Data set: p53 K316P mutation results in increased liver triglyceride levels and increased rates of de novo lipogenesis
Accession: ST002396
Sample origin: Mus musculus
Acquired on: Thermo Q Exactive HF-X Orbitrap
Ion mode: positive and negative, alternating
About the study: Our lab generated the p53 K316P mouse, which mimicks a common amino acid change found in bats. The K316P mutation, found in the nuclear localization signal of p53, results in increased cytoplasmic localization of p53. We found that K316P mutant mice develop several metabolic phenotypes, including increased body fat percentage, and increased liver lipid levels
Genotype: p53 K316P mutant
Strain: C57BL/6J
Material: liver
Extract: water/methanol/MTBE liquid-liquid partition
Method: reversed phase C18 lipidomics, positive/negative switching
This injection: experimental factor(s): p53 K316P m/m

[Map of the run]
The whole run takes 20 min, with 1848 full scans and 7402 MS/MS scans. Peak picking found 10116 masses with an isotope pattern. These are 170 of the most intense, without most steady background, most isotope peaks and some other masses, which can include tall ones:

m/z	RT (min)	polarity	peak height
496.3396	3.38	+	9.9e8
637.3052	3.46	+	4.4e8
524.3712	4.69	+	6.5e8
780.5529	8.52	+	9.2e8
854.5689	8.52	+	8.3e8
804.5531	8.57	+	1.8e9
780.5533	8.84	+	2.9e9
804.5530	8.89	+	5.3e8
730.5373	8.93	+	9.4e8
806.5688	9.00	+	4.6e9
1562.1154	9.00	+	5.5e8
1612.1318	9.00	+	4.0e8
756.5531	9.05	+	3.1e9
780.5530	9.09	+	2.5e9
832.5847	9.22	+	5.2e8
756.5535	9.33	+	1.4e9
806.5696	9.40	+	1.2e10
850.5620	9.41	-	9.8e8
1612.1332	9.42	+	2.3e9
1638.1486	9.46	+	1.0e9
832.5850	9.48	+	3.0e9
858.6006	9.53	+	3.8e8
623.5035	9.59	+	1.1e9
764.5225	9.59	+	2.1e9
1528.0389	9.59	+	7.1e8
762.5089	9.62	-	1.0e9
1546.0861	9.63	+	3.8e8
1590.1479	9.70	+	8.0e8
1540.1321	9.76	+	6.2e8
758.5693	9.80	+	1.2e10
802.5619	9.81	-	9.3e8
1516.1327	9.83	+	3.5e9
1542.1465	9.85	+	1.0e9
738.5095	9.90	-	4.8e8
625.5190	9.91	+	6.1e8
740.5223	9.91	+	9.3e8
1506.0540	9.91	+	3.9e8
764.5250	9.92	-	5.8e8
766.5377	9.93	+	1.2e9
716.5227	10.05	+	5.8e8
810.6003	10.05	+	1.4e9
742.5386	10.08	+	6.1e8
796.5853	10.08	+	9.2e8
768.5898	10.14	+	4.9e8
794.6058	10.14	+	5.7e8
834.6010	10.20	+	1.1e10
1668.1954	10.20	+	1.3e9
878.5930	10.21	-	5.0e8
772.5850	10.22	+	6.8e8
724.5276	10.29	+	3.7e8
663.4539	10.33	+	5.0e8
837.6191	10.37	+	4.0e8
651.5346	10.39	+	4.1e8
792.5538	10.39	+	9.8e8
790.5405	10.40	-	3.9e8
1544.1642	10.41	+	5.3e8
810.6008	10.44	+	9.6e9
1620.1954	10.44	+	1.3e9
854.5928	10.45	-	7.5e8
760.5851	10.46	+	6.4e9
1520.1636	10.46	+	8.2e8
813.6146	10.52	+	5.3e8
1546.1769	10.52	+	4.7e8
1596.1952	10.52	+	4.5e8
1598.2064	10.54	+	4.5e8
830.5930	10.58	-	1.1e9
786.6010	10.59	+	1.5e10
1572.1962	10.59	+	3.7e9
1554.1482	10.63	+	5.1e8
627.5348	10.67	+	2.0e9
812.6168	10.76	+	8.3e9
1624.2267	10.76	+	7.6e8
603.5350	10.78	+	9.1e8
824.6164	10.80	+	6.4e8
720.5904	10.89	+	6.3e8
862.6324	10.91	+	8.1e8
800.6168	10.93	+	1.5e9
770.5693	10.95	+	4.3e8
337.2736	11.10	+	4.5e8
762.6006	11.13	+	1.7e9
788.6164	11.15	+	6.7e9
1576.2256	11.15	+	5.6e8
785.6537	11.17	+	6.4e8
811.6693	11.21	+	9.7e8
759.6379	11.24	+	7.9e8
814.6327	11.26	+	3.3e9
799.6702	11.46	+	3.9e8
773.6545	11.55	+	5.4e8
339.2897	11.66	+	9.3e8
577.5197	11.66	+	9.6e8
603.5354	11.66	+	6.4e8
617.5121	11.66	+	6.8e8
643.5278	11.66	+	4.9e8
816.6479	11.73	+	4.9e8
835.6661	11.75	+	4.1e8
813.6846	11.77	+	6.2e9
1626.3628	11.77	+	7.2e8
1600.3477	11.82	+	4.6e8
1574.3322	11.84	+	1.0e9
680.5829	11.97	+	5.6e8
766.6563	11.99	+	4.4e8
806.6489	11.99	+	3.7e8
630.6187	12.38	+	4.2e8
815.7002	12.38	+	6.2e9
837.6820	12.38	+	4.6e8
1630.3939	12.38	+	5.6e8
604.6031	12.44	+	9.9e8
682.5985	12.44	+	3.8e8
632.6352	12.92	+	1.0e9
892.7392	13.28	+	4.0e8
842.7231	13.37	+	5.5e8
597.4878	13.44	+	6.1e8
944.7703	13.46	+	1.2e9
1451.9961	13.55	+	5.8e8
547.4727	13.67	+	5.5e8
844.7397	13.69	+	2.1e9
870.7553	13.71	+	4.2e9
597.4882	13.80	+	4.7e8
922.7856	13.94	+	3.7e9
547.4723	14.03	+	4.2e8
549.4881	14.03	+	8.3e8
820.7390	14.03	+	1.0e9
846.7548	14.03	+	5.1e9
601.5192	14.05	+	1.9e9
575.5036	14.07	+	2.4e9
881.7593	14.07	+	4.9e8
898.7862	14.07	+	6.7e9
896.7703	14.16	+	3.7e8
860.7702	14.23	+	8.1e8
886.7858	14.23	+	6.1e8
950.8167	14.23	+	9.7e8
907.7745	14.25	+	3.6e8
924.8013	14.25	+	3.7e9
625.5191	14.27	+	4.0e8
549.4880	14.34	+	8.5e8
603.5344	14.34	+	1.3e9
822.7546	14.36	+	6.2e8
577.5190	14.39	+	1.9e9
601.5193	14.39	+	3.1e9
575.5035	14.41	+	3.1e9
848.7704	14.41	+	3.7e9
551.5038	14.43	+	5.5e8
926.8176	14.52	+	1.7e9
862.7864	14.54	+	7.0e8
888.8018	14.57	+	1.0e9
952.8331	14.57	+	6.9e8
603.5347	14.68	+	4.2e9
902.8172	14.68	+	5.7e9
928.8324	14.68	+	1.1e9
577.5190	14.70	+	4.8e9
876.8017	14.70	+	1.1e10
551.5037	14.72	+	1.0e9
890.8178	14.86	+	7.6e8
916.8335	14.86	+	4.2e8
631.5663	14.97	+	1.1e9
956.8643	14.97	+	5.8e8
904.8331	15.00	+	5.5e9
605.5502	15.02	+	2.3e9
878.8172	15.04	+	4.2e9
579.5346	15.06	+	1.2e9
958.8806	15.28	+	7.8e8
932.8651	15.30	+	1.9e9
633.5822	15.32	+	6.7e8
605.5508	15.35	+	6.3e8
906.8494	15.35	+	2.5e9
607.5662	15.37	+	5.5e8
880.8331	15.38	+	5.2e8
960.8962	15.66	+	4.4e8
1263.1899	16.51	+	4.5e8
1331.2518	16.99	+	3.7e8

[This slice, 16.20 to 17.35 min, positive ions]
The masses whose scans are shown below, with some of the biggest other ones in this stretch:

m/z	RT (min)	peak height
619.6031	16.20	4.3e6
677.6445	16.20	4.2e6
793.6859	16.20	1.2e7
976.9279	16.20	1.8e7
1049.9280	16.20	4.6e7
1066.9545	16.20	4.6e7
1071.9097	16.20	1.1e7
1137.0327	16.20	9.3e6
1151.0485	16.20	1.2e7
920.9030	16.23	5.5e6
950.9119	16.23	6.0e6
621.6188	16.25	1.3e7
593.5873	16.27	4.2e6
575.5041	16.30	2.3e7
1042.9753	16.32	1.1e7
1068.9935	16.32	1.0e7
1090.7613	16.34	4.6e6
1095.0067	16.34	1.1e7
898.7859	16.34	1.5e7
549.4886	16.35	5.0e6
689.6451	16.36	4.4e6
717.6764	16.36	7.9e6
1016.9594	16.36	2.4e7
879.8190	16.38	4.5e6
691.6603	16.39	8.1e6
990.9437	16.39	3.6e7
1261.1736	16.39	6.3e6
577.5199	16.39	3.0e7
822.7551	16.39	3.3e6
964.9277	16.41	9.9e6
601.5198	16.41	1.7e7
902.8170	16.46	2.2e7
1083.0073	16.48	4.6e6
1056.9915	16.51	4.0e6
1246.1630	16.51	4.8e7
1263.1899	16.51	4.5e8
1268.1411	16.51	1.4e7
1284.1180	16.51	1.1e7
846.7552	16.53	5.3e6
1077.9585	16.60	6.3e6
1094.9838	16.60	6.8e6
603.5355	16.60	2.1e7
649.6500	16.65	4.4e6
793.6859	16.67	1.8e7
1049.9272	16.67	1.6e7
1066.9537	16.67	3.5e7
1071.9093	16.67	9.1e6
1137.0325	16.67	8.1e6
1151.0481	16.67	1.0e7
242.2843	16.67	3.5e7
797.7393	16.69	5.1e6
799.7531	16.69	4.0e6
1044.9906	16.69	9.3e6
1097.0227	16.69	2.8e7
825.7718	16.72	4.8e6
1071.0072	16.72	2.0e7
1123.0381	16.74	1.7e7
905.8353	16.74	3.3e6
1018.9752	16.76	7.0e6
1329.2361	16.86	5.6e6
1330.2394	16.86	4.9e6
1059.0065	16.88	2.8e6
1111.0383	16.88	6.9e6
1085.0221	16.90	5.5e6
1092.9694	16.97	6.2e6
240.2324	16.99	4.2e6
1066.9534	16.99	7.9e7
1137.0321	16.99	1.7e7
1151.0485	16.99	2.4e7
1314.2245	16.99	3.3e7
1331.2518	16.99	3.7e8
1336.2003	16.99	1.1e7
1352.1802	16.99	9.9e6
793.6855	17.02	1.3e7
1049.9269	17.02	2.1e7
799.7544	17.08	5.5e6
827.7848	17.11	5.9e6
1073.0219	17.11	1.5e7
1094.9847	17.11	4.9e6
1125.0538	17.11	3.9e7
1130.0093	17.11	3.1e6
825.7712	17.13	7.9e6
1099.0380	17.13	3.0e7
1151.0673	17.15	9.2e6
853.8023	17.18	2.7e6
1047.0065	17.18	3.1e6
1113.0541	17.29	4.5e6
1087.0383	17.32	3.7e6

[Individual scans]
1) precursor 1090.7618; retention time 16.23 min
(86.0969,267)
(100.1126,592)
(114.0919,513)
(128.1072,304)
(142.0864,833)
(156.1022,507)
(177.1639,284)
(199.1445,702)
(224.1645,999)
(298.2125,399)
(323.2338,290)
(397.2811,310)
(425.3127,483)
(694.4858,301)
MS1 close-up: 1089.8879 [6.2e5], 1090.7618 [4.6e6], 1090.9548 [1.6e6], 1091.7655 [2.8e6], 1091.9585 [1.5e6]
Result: Likely formula C55H99N11O11 ([M+H]+, ion C55H100N11O11+). Estimated probability 0.77.
Peak assignments:
- 86.0969: C5H12N+
- 100.1126: C6H14N+
- 114.0919: C6H12NO+
- 128.1072: C7H14NO+
- 142.0864: C7H12NO2+
- 156.1022: C8H14NO2+
- 177.1639: C13H21+
- 199.1445: C10H19N2O2+
- 224.1645: C13H22NO2+
- 323.2338: C18H31N2O3+
Structure candidates for C55H99N11O11 [M+H]+, most likely first:
- CCC1NC(=O)CN(C)C(=O)C(C(C)C)N(C)C(=O)C(CC(C)C)N(C)C(=O)C(CC(C)C)N(C)C(=O)C(C)NC(=O)C(C)NC(=O)C(CC(C)C)N(C)C(=O)C(C(C)C)NC(=O)C(CC(C)C)N(C)C(=O)CN(C)C1=O: 17%
- something else: 83%

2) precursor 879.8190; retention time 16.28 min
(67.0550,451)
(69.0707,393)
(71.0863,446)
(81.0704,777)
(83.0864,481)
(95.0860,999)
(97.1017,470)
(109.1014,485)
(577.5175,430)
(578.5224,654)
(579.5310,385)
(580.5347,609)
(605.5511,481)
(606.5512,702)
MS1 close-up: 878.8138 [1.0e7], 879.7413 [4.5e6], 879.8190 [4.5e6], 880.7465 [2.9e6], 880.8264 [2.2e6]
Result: Low-mass fragments fit 109.1014 C8H13+, 97.1017 C7H13+, 95.0860 C7H11+, 83.0864 C6H11+, 81.0704 C6H9+, 71.0863 C5H11+, 69.0707 C5H9+, 67.0550 C5H7+.

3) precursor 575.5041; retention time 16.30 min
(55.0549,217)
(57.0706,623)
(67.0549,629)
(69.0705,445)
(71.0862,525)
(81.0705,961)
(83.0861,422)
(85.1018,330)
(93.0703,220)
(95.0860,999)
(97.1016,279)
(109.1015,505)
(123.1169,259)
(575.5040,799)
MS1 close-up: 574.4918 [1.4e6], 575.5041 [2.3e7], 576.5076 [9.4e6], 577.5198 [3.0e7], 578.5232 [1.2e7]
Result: The ion is C37H67O4+. Estimated probability 1.00.
Peak assignments:
- 55.0549: C4H7+
- 57.0706: C4H9+
- 67.0549: C5H7+
- 69.0705: C5H9+
- 71.0862: C5H11+
- 81.0705: C6H9+
- 83.0861: C6H11+
- 85.1018: C6H13+
- 93.0703: C7H9+
- 95.0860: C7H11+
- 97.1016: C7H13+
- 109.1015: C8H13+
- 123.1169: C9H15+
- 575.5040: C37H67O4+ (precursor)

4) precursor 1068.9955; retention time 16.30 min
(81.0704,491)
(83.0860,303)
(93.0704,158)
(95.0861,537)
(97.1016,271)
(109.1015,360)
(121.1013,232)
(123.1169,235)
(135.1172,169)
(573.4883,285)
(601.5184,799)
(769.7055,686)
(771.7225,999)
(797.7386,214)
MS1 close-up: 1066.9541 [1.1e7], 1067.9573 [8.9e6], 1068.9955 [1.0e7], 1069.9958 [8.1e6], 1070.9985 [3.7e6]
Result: Ion formula probably C69H130NO6+.
Peak assignments:
- 81.0704: C6H9+
- 83.0860: C6H11+
- 93.0704: C7H9+
- 95.0861: C7H11+
- 97.1016: C7H13+
- 109.1015: C8H13+
- 121.1013: C9H13+
- 123.1169: C9H15+
- 135.1172: C10H15+
- 771.7225: C51H95O4+
- 797.7386: C53H97O4+

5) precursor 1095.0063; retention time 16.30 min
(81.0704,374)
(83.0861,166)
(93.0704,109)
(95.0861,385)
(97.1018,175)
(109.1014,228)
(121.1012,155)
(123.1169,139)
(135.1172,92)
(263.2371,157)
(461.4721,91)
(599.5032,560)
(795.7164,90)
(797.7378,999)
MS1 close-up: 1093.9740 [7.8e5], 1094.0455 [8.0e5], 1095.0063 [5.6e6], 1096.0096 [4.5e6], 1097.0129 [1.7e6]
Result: The ion is C71H132NO6+. Estimated probability 0.98.
Peak assignments:
- 81.0704: C6H9+
- 83.0861: C6H11+
- 93.0704: C7H9+
- 95.0861: C7H11+
- 97.1018: C7H13+
- 109.1014: C8H13+
- 121.1012: C9H13+
- 123.1169: C9H15+
- 135.1172: C10H15+
- 263.2371: C18H31O+
- 461.4721: C32H61O+

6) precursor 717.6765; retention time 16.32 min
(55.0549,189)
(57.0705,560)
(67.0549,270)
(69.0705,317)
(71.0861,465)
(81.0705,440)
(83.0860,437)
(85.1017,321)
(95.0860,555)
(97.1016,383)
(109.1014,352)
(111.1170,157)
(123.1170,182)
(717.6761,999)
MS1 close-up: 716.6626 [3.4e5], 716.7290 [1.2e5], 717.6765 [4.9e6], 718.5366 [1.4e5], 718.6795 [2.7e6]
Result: Ion formula probably C47H89O4+. Estimated probability 0.86.
Peak assignments:
- 55.0549: C4H7+
- 57.0705: C4H9+
- 67.0549: C5H7+
- 69.0705: C5H9+
- 71.0861: C5H11+
- 81.0705: C6H9+
- 83.0860: C6H11+
- 85.1017: C6H13+
- 95.0860: C7H11+
- 97.1016: C7H13+
- 109.1014: C8H13+
- 111.1170: C8H15+
- 123.1170: C9H15+
- 717.6761: C47H89O4+ (precursor)

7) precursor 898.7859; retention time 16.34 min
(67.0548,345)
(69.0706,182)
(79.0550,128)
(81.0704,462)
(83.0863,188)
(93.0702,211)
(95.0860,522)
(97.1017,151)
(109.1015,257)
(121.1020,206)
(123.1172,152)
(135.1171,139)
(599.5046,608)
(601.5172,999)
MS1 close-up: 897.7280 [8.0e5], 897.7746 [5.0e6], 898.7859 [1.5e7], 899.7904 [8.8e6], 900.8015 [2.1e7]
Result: Level 3: TG 54:5 | C57H100O6 | [M+NH4]+. Only the total of carbons and double bonds is known.
Peak assignments:
- 67.0548: C5H7+
- 69.0706: C5H9+
- 79.0550: C6H7+
- 81.0704: C6H9+
- 83.0863: C6H11+
- 93.0702: C7H9+
- 95.0860: C7H11+
- 97.1017: C7H13+
- 109.1015: C8H13+
- 121.1020: C9H13+
- 123.1172: C9H15+
- 135.1171: C10H15+
- 599.5046: C39H67O4+

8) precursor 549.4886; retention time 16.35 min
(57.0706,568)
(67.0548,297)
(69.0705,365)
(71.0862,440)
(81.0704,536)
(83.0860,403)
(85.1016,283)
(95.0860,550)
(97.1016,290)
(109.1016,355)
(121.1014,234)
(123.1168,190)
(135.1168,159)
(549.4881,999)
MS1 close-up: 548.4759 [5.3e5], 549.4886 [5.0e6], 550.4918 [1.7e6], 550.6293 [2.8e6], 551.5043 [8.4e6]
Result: The ion is C35H65O4+. Estimated probability 1.00.
Peak assignments:
- 57.0706: C4H9+
- 67.0548: C5H7+
- 69.0705: C5H9+
- 71.0862: C5H11+
- 81.0704: C6H9+
- 83.0860: C6H11+
- 85.1016: C6H13+
- 95.0860: C7H11+
- 97.1016: C7H13+
- 109.1016: C8H13+
- 121.1014: C9H13+
- 123.1168: C9H15+
- 135.1168: C10H15+
- 549.4881: C35H65O4+ (precursor)

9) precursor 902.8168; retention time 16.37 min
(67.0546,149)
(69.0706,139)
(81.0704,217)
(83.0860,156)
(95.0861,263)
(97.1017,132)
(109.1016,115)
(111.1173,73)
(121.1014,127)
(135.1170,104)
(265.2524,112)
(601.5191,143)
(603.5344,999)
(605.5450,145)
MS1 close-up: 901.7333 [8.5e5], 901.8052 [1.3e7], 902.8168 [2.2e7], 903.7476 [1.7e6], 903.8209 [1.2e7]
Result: triacylglycerol; TG 54:3; C57H104O6; [M+NH4]+. Sum composition; the individual chains are not resolved.
Peak assignments:
- 67.0546: C5H7+
- 69.0706: C5H9+
- 81.0704: C6H9+
- 83.0860: C6H11+
- 95.0861: C7H11+
- 97.1017: C7H13+
- 109.1016: C8H13+
- 111.1173: C8H15+
- 121.1014: C9H13+
- 135.1170: C10H15+
- 601.5191: C39H69O4+

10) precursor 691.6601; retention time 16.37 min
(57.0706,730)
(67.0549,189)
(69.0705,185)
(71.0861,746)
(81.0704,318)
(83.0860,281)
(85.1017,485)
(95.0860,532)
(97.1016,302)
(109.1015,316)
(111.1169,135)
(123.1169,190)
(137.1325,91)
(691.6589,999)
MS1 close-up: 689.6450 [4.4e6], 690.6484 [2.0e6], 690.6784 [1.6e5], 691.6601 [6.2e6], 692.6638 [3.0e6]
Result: Ion formula probably C45H87O4+. Estimated probability 0.69.
Peak assignments:
- 57.0706: C4H9+
- 67.0549: C5H7+
- 69.0705: C5H9+
- 71.0861: C5H11+
- 81.0704: C6H9+
- 83.0860: C6H11+
- 85.1017: C6H13+
- 95.0860: C7H11+
- 97.1016: C7H13+
- 109.1015: C8H13+
- 111.1169: C8H15+
- 123.1169: C9H15+
- 137.1325: C10H17+
- 691.6589: C45H87O4+ (precursor)

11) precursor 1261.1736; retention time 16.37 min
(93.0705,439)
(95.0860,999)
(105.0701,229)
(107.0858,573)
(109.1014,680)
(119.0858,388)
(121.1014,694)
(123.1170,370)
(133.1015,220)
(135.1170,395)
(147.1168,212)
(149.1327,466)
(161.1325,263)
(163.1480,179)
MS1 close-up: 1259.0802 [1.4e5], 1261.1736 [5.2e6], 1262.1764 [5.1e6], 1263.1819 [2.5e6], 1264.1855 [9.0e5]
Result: Low-mass fragments fit 161.1325 C12H17+, 149.1327 C11H17+, 147.1168 C11H15+, 135.1170 C10H15+, 133.1015 C10H13+, 123.1170 C9H15+, 121.1014 C9H13+, 119.0858 C9H11+, 109.1014 C8H13+, 107.0858 C8H11+, 105.0701 C8H9+, 95.0860 C7H11+, 93.0705 C7H9+.

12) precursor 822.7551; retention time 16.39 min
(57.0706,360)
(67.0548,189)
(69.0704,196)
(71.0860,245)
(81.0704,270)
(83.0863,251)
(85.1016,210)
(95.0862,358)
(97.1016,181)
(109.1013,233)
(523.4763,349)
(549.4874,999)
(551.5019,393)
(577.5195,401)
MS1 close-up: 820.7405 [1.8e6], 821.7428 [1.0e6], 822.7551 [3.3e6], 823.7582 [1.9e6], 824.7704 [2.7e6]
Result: Level 3: TG 48:1 | C51H96O6 | [M+NH4]+.
Peak assignments:
- 57.0706: C4H9+
- 67.0548: C5H7+
- 69.0704: C5H9+
- 71.0860: C5H11+
- 81.0704: C6H9+
- 83.0863: C6H11+
- 85.1016: C6H13+
- 95.0862: C7H11+
- 97.1016: C7H13+
- 109.1013: C8H13+
- 577.5195: C37H69O4+

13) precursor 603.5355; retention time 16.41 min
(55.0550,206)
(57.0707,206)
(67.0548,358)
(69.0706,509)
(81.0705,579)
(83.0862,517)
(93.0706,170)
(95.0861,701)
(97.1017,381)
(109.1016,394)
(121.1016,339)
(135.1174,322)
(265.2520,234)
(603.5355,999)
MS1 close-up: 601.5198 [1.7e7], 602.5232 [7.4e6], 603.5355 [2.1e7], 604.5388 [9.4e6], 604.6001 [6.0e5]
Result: The ion is C39H71O4+. Estimated probability 1.00.
Peak assignments:
- 55.0550: C4H7+
- 57.0707: C4H9+
- 67.0548: C5H7+
- 69.0706: C5H9+
- 81.0705: C6H9+
- 83.0862: C6H11+
- 93.0706: C7H9+
- 95.0861: C7H11+
- 97.1017: C7H13+
- 109.1016: C8H13+
- 121.1016: C9H13+
- 135.1174: C10H15+
- 603.5355: C39H71O4+ (precursor)

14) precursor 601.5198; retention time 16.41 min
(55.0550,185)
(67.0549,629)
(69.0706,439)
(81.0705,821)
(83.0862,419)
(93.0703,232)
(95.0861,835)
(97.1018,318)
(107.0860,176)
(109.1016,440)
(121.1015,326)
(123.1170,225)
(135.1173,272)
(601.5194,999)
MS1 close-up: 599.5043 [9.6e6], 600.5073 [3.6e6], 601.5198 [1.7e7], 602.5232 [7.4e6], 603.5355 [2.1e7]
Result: The ion is C39H69O4+. Estimated probability 0.99.
Peak assignments:
- 55.0550: C4H7+
- 67.0549: C5H7+
- 69.0706: C5H9+
- 81.0705: C6H9+
- 83.0862: C6H11+
- 93.0703: C7H9+
- 95.0861: C7H11+
- 97.1018: C7H13+
- 107.0860: C8H11+
- 109.1016: C8H13+
- 121.1015: C9H13+
- 123.1170: C9H15+
- 135.1173: C10H15+
- 601.5194: C39H69O4+ (precursor)

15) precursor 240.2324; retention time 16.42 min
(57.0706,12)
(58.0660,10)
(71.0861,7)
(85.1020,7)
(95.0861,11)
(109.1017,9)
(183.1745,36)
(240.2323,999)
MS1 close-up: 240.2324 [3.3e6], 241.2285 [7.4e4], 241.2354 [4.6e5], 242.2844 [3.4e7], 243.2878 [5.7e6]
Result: The ion is C15H30NO+. Estimated probability 1.00.
Peak assignments:
- 57.0706: C4H9+
- 58.0660: C3H8N+
- 71.0861: C5H11+
- 85.1020: C6H13+
- 95.0861: C7H11+
- 109.1017: C8H13+
- 183.1745: C12H23O+ (C3H7N lost)
- 240.2323: C15H30NO+ (precursor)

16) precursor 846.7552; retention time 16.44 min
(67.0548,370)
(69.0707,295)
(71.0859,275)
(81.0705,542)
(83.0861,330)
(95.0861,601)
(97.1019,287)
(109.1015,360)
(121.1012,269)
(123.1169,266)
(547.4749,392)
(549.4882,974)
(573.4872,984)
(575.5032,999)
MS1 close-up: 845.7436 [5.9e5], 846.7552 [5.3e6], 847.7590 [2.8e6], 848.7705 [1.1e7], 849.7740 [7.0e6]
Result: [M+NH4]+ of TG 50:3, C53H96O6 (rule-based lipid annotation).
Peak assignments:
- 67.0548: C5H7+
- 69.0707: C5H9+
- 71.0859: C5H11+
- 81.0705: C6H9+
- 83.0861: C6H11+
- 95.0861: C7H11+
- 97.1019: C7H13+
- 109.1015: C8H13+
- 121.1012: C9H13+
- 123.1169: C9H15+
- 547.4749: C35H63O4+
- 549.4882: C35H65O4+
- 575.5032: C37H67O4+

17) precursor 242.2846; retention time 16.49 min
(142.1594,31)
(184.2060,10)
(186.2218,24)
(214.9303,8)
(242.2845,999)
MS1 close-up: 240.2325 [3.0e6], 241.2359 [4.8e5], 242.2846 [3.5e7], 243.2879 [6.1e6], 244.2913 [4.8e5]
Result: Tetrabutylammonium, CCCC[N+](CCCC)(CCCC)CCCC or a close isomer (C16H36N, [M]+). Estimated probability 0.90. Class: Organonitrogen compounds.
Peak assignments:
- 142.1594: C9H20N+
- 184.2060: C12H26N+ (C4H10 lost)
- 186.2218: C12H28N+ (C4H8 lost)
- 242.2845: C16H36N+ (precursor)
Structure candidates for C16H36N [M]+, most likely first:
- Tetrabutylammonium, CCCC[N+](CCCC)(CCCC)CCCC: 42%
- something else: 58%

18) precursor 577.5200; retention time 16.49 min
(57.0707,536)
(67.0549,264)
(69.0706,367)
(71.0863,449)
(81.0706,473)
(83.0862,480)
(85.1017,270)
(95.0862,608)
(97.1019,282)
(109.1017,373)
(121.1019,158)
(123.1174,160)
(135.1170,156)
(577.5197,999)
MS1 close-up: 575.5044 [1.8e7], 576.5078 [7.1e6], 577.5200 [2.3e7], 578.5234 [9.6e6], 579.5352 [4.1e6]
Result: The ion is C37H69O4+. Estimated probability 1.00. Class: Glycerolipids.
Peak assignments:
- 57.0707: C4H9+
- 67.0549: C5H7+
- 69.0706: C5H9+
- 71.0863: C5H11+
- 81.0706: C6H9+
- 83.0862: C6H11+
- 85.1017: C6H13+
- 95.0862: C7H11+
- 97.1019: C7H13+
- 109.1017: C8H13+
- 121.1019: C9H13+
- 123.1174: C9H15+
- 135.1170: C10H15+
- 577.5197: C37H69O4+ (precursor)

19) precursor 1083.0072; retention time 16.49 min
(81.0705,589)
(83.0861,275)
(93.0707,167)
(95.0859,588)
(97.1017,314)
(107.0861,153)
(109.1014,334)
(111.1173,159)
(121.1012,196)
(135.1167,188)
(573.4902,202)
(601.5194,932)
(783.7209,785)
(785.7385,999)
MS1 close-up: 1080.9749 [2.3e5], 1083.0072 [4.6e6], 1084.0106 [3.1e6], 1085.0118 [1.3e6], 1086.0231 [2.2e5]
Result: Low-mass fragments fit 121.1012 C9H13+, 111.1173 C8H15+, 109.1014 C8H13+, 107.0861 C8H11+, 97.1017 C7H13+, 95.0859 C7H11+, 93.0707 C7H9+, 83.0861 C6H11+, 81.0705 C6H9+.

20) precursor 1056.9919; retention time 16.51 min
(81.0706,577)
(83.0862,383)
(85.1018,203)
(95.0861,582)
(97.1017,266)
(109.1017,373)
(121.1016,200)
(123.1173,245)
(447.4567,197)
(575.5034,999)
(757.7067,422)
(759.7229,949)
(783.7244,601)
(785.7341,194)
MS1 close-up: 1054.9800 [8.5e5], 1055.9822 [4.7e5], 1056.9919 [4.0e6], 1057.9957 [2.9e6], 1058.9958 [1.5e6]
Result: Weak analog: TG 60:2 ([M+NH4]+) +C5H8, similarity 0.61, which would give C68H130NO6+. Low-mass fragments fit 123.1173 C9H15+, 121.1016 C9H13+, 109.1017 C8H13+, 97.1017 C7H13+, 95.0861 C7H11+, 85.1018 C6H13+, 83.0862 C6H11+, 81.0706 C6H9+.

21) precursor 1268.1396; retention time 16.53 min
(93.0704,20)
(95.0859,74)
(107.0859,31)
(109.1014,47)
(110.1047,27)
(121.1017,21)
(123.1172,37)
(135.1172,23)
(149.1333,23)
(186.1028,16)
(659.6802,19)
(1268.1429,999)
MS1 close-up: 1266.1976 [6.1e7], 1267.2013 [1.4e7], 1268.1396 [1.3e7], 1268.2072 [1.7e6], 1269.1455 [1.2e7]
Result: Ion formula probably C90H148NaO+. This ion alone may not settle the call. Estimated probability 0.68.
Peak assignments:
- 93.0704: C7H9+
- 95.0859: C7H11+
- 107.0859: C8H11+
- 109.1014: C8H13+
- 121.1017: C9H13+
- 123.1172: C9H15+
- 135.1172: C10H15+
- 149.1333: C11H17+
- 186.1028: C11H15NaO+•
- 1268.1429: C90H148NaO+ (precursor)

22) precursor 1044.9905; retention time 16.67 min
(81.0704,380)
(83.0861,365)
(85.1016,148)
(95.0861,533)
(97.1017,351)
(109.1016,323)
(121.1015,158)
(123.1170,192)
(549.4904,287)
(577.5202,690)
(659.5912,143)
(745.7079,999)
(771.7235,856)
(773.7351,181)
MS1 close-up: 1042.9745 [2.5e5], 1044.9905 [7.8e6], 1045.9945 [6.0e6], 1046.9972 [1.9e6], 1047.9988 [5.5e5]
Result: Ion formula probably C67H130NO6+.
Peak assignments:
- 81.0704: C6H9+
- 83.0861: C6H11+
- 85.1016: C6H13+
- 95.0861: C7H11+
- 97.1017: C7H13+
- 109.1016: C8H13+
- 121.1015: C9H13+
- 123.1170: C9H15+
- 577.5202: C37H69O4+
- 745.7079: C49H93O4+
- 771.7235: C51H95O4+

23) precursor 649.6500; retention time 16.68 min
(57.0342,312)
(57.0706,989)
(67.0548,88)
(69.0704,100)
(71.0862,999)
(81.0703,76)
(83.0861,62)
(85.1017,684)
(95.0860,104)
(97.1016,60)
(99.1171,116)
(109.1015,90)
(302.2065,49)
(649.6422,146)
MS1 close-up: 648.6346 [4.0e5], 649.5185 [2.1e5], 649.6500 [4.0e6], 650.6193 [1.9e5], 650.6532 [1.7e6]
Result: Ion C43H85O3+; neutral C43H84O3, RDBE 2; structure open.
Peak assignments:
- 57.0342: C3H5O+
- 57.0706: C4H9+
- 67.0548: C5H7+
- 69.0704: C5H9+
- 71.0862: C5H11+
- 81.0703: C6H9+
- 83.0861: C6H11+
- 85.1017: C6H13+
- 95.0860: C7H11+
- 97.1016: C7H13+
- 99.1171: C7H15+
- 109.1015: C8H13+

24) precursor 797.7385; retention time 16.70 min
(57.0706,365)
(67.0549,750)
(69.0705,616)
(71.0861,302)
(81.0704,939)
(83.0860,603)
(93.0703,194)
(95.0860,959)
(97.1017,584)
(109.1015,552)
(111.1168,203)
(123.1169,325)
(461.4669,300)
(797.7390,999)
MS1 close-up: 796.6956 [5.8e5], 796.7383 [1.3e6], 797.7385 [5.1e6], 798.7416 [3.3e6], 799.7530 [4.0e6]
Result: Low-mass fragments fit 123.1169 C9H15+, 111.1168 C8H15+, 109.1015 C8H13+, 97.1017 C7H13+, 95.0860 C7H11+, 93.0703 C7H9+, 83.0860 C6H11+, 81.0704 C6H9+, 71.0861 C5H11+, 69.0705 C5H9+, 67.0549 C5H7+, 57.0706 C4H9+.

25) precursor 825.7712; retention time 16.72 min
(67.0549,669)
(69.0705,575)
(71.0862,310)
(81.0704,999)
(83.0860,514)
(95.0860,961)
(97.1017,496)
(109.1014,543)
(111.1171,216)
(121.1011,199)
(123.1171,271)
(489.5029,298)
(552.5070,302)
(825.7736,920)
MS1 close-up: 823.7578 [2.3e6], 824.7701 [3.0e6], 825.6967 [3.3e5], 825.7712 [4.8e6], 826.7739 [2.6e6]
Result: Low-mass fragments fit 123.1171 C9H15+, 121.1011 C9H13+, 111.1171 C8H15+, 109.1014 C8H13+, 97.1017 C7H13+, 95.0860 C7H11+, 83.0860 C6H11+, 81.0704 C6H9+, 71.0862 C5H11+, 69.0705 C5H9+, 67.0549 C5H7+.

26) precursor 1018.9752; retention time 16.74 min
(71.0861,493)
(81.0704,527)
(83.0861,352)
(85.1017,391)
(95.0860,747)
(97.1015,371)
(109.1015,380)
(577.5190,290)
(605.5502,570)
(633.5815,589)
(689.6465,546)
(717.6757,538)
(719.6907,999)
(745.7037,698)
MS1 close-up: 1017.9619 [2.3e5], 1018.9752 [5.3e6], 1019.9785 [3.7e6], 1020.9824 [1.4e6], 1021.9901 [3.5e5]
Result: [M+NH4]+ of TG 62:1, C65H124O6 (rule-based lipid annotation).
Peak assignments:
- 71.0861: C5H11+
- 81.0704: C6H9+
- 83.0861: C6H11+
- 85.1017: C6H13+
- 95.0860: C7H11+
- 97.1015: C7H13+
- 109.1015: C8H13+
- 577.5190: C37H69O4+
- 605.5502: C39H73O4+
- 633.5815: C41H77O4+
- 689.6465: C45H85O4+
- 717.6757: C47H89O4+

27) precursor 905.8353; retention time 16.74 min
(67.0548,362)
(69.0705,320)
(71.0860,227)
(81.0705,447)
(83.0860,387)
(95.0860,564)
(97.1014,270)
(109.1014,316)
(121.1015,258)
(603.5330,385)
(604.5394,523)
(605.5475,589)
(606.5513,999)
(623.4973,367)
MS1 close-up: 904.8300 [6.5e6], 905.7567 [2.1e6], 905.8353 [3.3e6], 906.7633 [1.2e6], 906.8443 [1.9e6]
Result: Low-mass fragments fit 121.1015 C9H13+, 109.1014 C8H13+, 97.1014 C7H13+, 95.0860 C7H11+, 83.0860 C6H11+, 81.0705 C6H9+, 71.0860 C5H11+, 69.0705 C5H9+, 67.0548 C5H7+.

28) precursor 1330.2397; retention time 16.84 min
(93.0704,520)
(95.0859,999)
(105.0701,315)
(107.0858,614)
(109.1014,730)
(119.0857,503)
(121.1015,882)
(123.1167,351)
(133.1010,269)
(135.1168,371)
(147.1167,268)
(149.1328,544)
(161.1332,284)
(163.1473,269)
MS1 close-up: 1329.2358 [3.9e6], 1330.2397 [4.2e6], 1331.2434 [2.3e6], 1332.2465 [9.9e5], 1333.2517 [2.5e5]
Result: Low-mass fragments fit 161.1332 C12H17+, 149.1328 C11H17+, 135.1168 C10H15+, 123.1167 C9H15+, 121.1015 C9H13+, 119.0857 C9H11+, 109.1014 C8H13+, 107.0858 C8H11+, 105.0701 C8H9+, 95.0859 C7H11+, 93.0704 C7H9+.

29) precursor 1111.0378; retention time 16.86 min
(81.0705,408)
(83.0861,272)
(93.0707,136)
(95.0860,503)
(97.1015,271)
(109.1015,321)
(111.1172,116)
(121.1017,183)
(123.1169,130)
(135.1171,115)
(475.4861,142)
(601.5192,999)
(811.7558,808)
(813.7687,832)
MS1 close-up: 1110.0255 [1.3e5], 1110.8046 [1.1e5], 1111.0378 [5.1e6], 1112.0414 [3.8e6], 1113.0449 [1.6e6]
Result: The ion is C72H136NO6+. Estimated probability 0.92.
Peak assignments:
- 81.0705: C6H9+
- 83.0861: C6H11+
- 93.0707: C7H9+
- 95.0860: C7H11+
- 97.1015: C7H13+
- 109.1015: C8H13+
- 111.1172: C8H15+
- 121.1017: C9H13+
- 123.1169: C9H15+
- 135.1171: C10H15+
- 811.7558: C54H99O4+

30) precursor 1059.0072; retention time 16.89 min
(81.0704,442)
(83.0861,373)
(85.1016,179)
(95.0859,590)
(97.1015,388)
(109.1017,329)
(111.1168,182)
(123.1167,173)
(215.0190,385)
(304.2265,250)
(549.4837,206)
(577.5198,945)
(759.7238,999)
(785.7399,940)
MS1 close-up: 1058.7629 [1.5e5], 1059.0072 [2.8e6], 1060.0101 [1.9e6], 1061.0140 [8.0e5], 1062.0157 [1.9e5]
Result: Low-mass fragments fit 123.1167 C9H15+, 111.1168 C8H15+, 109.1017 C8H13+, 97.1015 C7H13+, 95.0859 C7H11+, 85.1016 C6H13+, 83.0861 C6H11+, 81.0704 C6H9+.

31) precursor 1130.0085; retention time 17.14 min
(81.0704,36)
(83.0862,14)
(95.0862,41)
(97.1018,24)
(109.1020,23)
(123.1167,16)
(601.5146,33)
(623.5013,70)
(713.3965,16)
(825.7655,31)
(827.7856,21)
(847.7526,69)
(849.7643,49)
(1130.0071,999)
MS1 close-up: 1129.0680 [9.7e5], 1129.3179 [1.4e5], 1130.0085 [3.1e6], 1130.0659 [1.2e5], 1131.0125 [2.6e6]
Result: Ion formula probably C73H134NaO6+.
Peak assignments:
- 81.0704: C6H9+
- 83.0862: C6H11+
- 95.0862: C7H11+
- 97.1018: C7H13+
- 109.1020: C8H13+
- 123.1167: C9H15+
- 623.5013: C39H68NaO4+
- 847.7526: C55H100NaO4+
- 1130.0071: C73H134NaO6+ (precursor)

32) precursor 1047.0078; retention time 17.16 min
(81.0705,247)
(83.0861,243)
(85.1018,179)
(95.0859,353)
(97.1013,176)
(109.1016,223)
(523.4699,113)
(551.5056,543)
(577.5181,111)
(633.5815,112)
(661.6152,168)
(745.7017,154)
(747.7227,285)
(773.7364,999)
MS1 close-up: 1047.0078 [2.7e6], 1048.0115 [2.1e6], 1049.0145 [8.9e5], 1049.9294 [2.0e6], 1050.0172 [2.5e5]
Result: Low-mass fragments fit 109.1016 C8H13+, 97.1013 C7H13+, 95.0859 C7H11+, 85.1018 C6H13+, 83.0861 C6H11+, 81.0705 C6H9+.

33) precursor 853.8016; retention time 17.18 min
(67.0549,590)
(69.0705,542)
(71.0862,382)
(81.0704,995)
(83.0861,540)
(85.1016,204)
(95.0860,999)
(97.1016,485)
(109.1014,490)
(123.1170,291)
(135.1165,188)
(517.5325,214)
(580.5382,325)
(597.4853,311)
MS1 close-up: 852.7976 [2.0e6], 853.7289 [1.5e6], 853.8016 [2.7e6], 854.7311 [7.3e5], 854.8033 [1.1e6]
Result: Low-mass fragments fit 123.1170 C9H15+, 109.1014 C8H13+, 97.1016 C7H13+, 95.0860 C7H11+, 85.1016 C6H13+, 83.0861 C6H11+, 81.0704 C6H9+, 71.0862 C5H11+, 69.0705 C5H9+, 67.0549 C5H7+.

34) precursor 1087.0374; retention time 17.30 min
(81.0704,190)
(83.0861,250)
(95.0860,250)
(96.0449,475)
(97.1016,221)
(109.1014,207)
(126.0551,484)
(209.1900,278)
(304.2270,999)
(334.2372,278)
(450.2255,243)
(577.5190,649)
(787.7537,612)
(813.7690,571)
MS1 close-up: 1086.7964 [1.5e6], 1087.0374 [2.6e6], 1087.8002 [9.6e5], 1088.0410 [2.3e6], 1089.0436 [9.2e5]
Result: The ion is C70H136NO6+. Estimated probability 0.95. Class: Glycerolipids.
Peak assignments:
- 81.0704: C6H9+
- 83.0861: C6H11+
- 95.0860: C7H11+
- 97.1016: C7H13+
- 109.1014: C8H13+
- 209.1900: C14H25O+
- 787.7537: C52H99O4+

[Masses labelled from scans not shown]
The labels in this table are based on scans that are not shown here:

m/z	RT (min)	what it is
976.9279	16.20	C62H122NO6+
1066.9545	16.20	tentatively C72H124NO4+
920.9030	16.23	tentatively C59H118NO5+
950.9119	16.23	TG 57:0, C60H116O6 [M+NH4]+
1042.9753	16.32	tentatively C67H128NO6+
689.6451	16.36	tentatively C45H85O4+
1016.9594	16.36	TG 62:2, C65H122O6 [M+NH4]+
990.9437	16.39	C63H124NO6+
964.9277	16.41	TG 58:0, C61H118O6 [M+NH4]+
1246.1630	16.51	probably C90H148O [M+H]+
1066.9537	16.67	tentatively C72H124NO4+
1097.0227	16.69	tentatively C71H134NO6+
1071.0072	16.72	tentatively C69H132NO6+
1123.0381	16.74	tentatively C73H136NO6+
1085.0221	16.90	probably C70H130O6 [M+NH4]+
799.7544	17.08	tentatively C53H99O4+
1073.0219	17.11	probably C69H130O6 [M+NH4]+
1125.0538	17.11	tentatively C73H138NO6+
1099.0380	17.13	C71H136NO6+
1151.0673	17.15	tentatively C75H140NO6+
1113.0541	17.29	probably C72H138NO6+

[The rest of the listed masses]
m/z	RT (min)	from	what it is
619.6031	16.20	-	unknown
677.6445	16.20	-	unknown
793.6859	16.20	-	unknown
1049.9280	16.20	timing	probably [M+H]+ of the molecule that gives 1066.9545 (tentatively C72H120O4)
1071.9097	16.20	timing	probably [M+Na]+ of the molecule that gives 1066.9545 (tentatively C72H120O4)
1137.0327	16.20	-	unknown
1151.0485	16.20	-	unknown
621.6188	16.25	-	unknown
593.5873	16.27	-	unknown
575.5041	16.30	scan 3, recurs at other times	C37H67O4+ (perhaps background, or a peak's tail)
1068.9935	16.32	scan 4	tentatively C69H130NO6+
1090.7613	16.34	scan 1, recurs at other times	probably C55H99N11O11 [M+H]+ (perhaps background, or a peak's tail)
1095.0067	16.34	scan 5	C71H132NO6+
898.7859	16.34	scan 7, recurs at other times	TG 54:5, C57H100O6 [M+NH4]+ (perhaps background, or a peak's tail)
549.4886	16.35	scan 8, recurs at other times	C35H65O4+ (perhaps background, or a peak's tail)
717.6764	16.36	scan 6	tentatively C47H89O4+
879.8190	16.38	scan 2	unknown
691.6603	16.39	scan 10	tentatively C45H87O4+
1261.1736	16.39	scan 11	unknown
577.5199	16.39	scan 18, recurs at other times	C37H69O4+ (perhaps background, or a peak's tail)
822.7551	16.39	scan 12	TG 48:1, C51H96O6 [M+NH4]+
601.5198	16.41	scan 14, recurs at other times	C39H69O4+ (perhaps background, or a peak's tail)
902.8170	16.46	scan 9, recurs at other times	TG 54:3, C57H104O6 [M+NH4]+ (perhaps background, or a peak's tail)
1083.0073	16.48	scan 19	unknown
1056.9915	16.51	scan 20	unknown
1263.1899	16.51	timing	probably [M+NH4]+ of the molecule that gives 1246.1630 (C90H148O)
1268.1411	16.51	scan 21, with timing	probably [M+Na]+ of the molecule that gives 1246.1630 (C90H148O)
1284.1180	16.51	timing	probably [M+K]+ of the molecule that gives 1246.1630 (C90H148O)
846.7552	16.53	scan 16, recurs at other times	TG 50:3, C53H96O6 [M+NH4]+ (perhaps background, or a peak's tail)
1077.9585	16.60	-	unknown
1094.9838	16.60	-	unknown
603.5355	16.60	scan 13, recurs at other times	C39H71O4+ (perhaps background, or a peak's tail)
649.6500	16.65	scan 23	C43H85O3+
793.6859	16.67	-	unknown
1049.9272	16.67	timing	probably [M+H]+ of the molecule that gives 1066.9537 (tentatively C72H120O4)
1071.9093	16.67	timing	probably [M+Na]+ of the molecule that gives 1066.9537 (tentatively C72H120O4)
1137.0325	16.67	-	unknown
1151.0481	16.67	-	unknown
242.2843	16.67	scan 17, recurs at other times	Tetrabutylammonium or an isomer, C16H36N [M]+, usually a lab contaminant (perhaps background, or a peak's tail)
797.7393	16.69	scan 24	unknown
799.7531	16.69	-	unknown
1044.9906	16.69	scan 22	tentatively C67H130NO6+
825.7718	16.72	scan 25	unknown
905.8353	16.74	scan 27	unknown
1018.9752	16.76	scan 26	TG 62:1, C65H124O6 [M+NH4]+
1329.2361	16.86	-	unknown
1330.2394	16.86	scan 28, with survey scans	probably an isotope peak of 1329.2361
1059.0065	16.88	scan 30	unknown
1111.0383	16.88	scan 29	C72H136NO6+
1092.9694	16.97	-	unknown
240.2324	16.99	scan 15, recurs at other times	C15H30NO+ (perhaps background, or a peak's tail)
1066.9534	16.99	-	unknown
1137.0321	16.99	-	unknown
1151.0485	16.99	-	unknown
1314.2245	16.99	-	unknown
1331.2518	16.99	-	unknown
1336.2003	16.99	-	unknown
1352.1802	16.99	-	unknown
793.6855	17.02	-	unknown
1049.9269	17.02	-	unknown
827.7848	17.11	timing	probably an in-source fragment of the molecule that gives 1130.0093 (tentatively C73H134NaO6+)
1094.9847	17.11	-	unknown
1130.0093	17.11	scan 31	tentatively C73H134NaO6+
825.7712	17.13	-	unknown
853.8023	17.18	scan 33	unknown
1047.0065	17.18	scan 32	unknown
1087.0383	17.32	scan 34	C70H136NO6+

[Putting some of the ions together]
- At 16.20 min, 3 masses probably come from one molecule, C72H120O4: 1066.9545 [M+NH4]+, 1049.9280 [M+H]+ and 1071.9097 [M+Na]+.
- At 16.51 min, 4 masses probably come from one molecule, C90H148O: 1246.1630 [M+H]+, 1268.1411 [M+Na]+, 1263.1899 [M+NH4]+ and 1284.1180 [M+K]+.
- At 16.67 min, 3 masses probably come from one molecule, C72H120O4: 1066.9537 [M+NH4]+, 1049.9272 [M+H]+ and 1071.9093 [M+Na]+.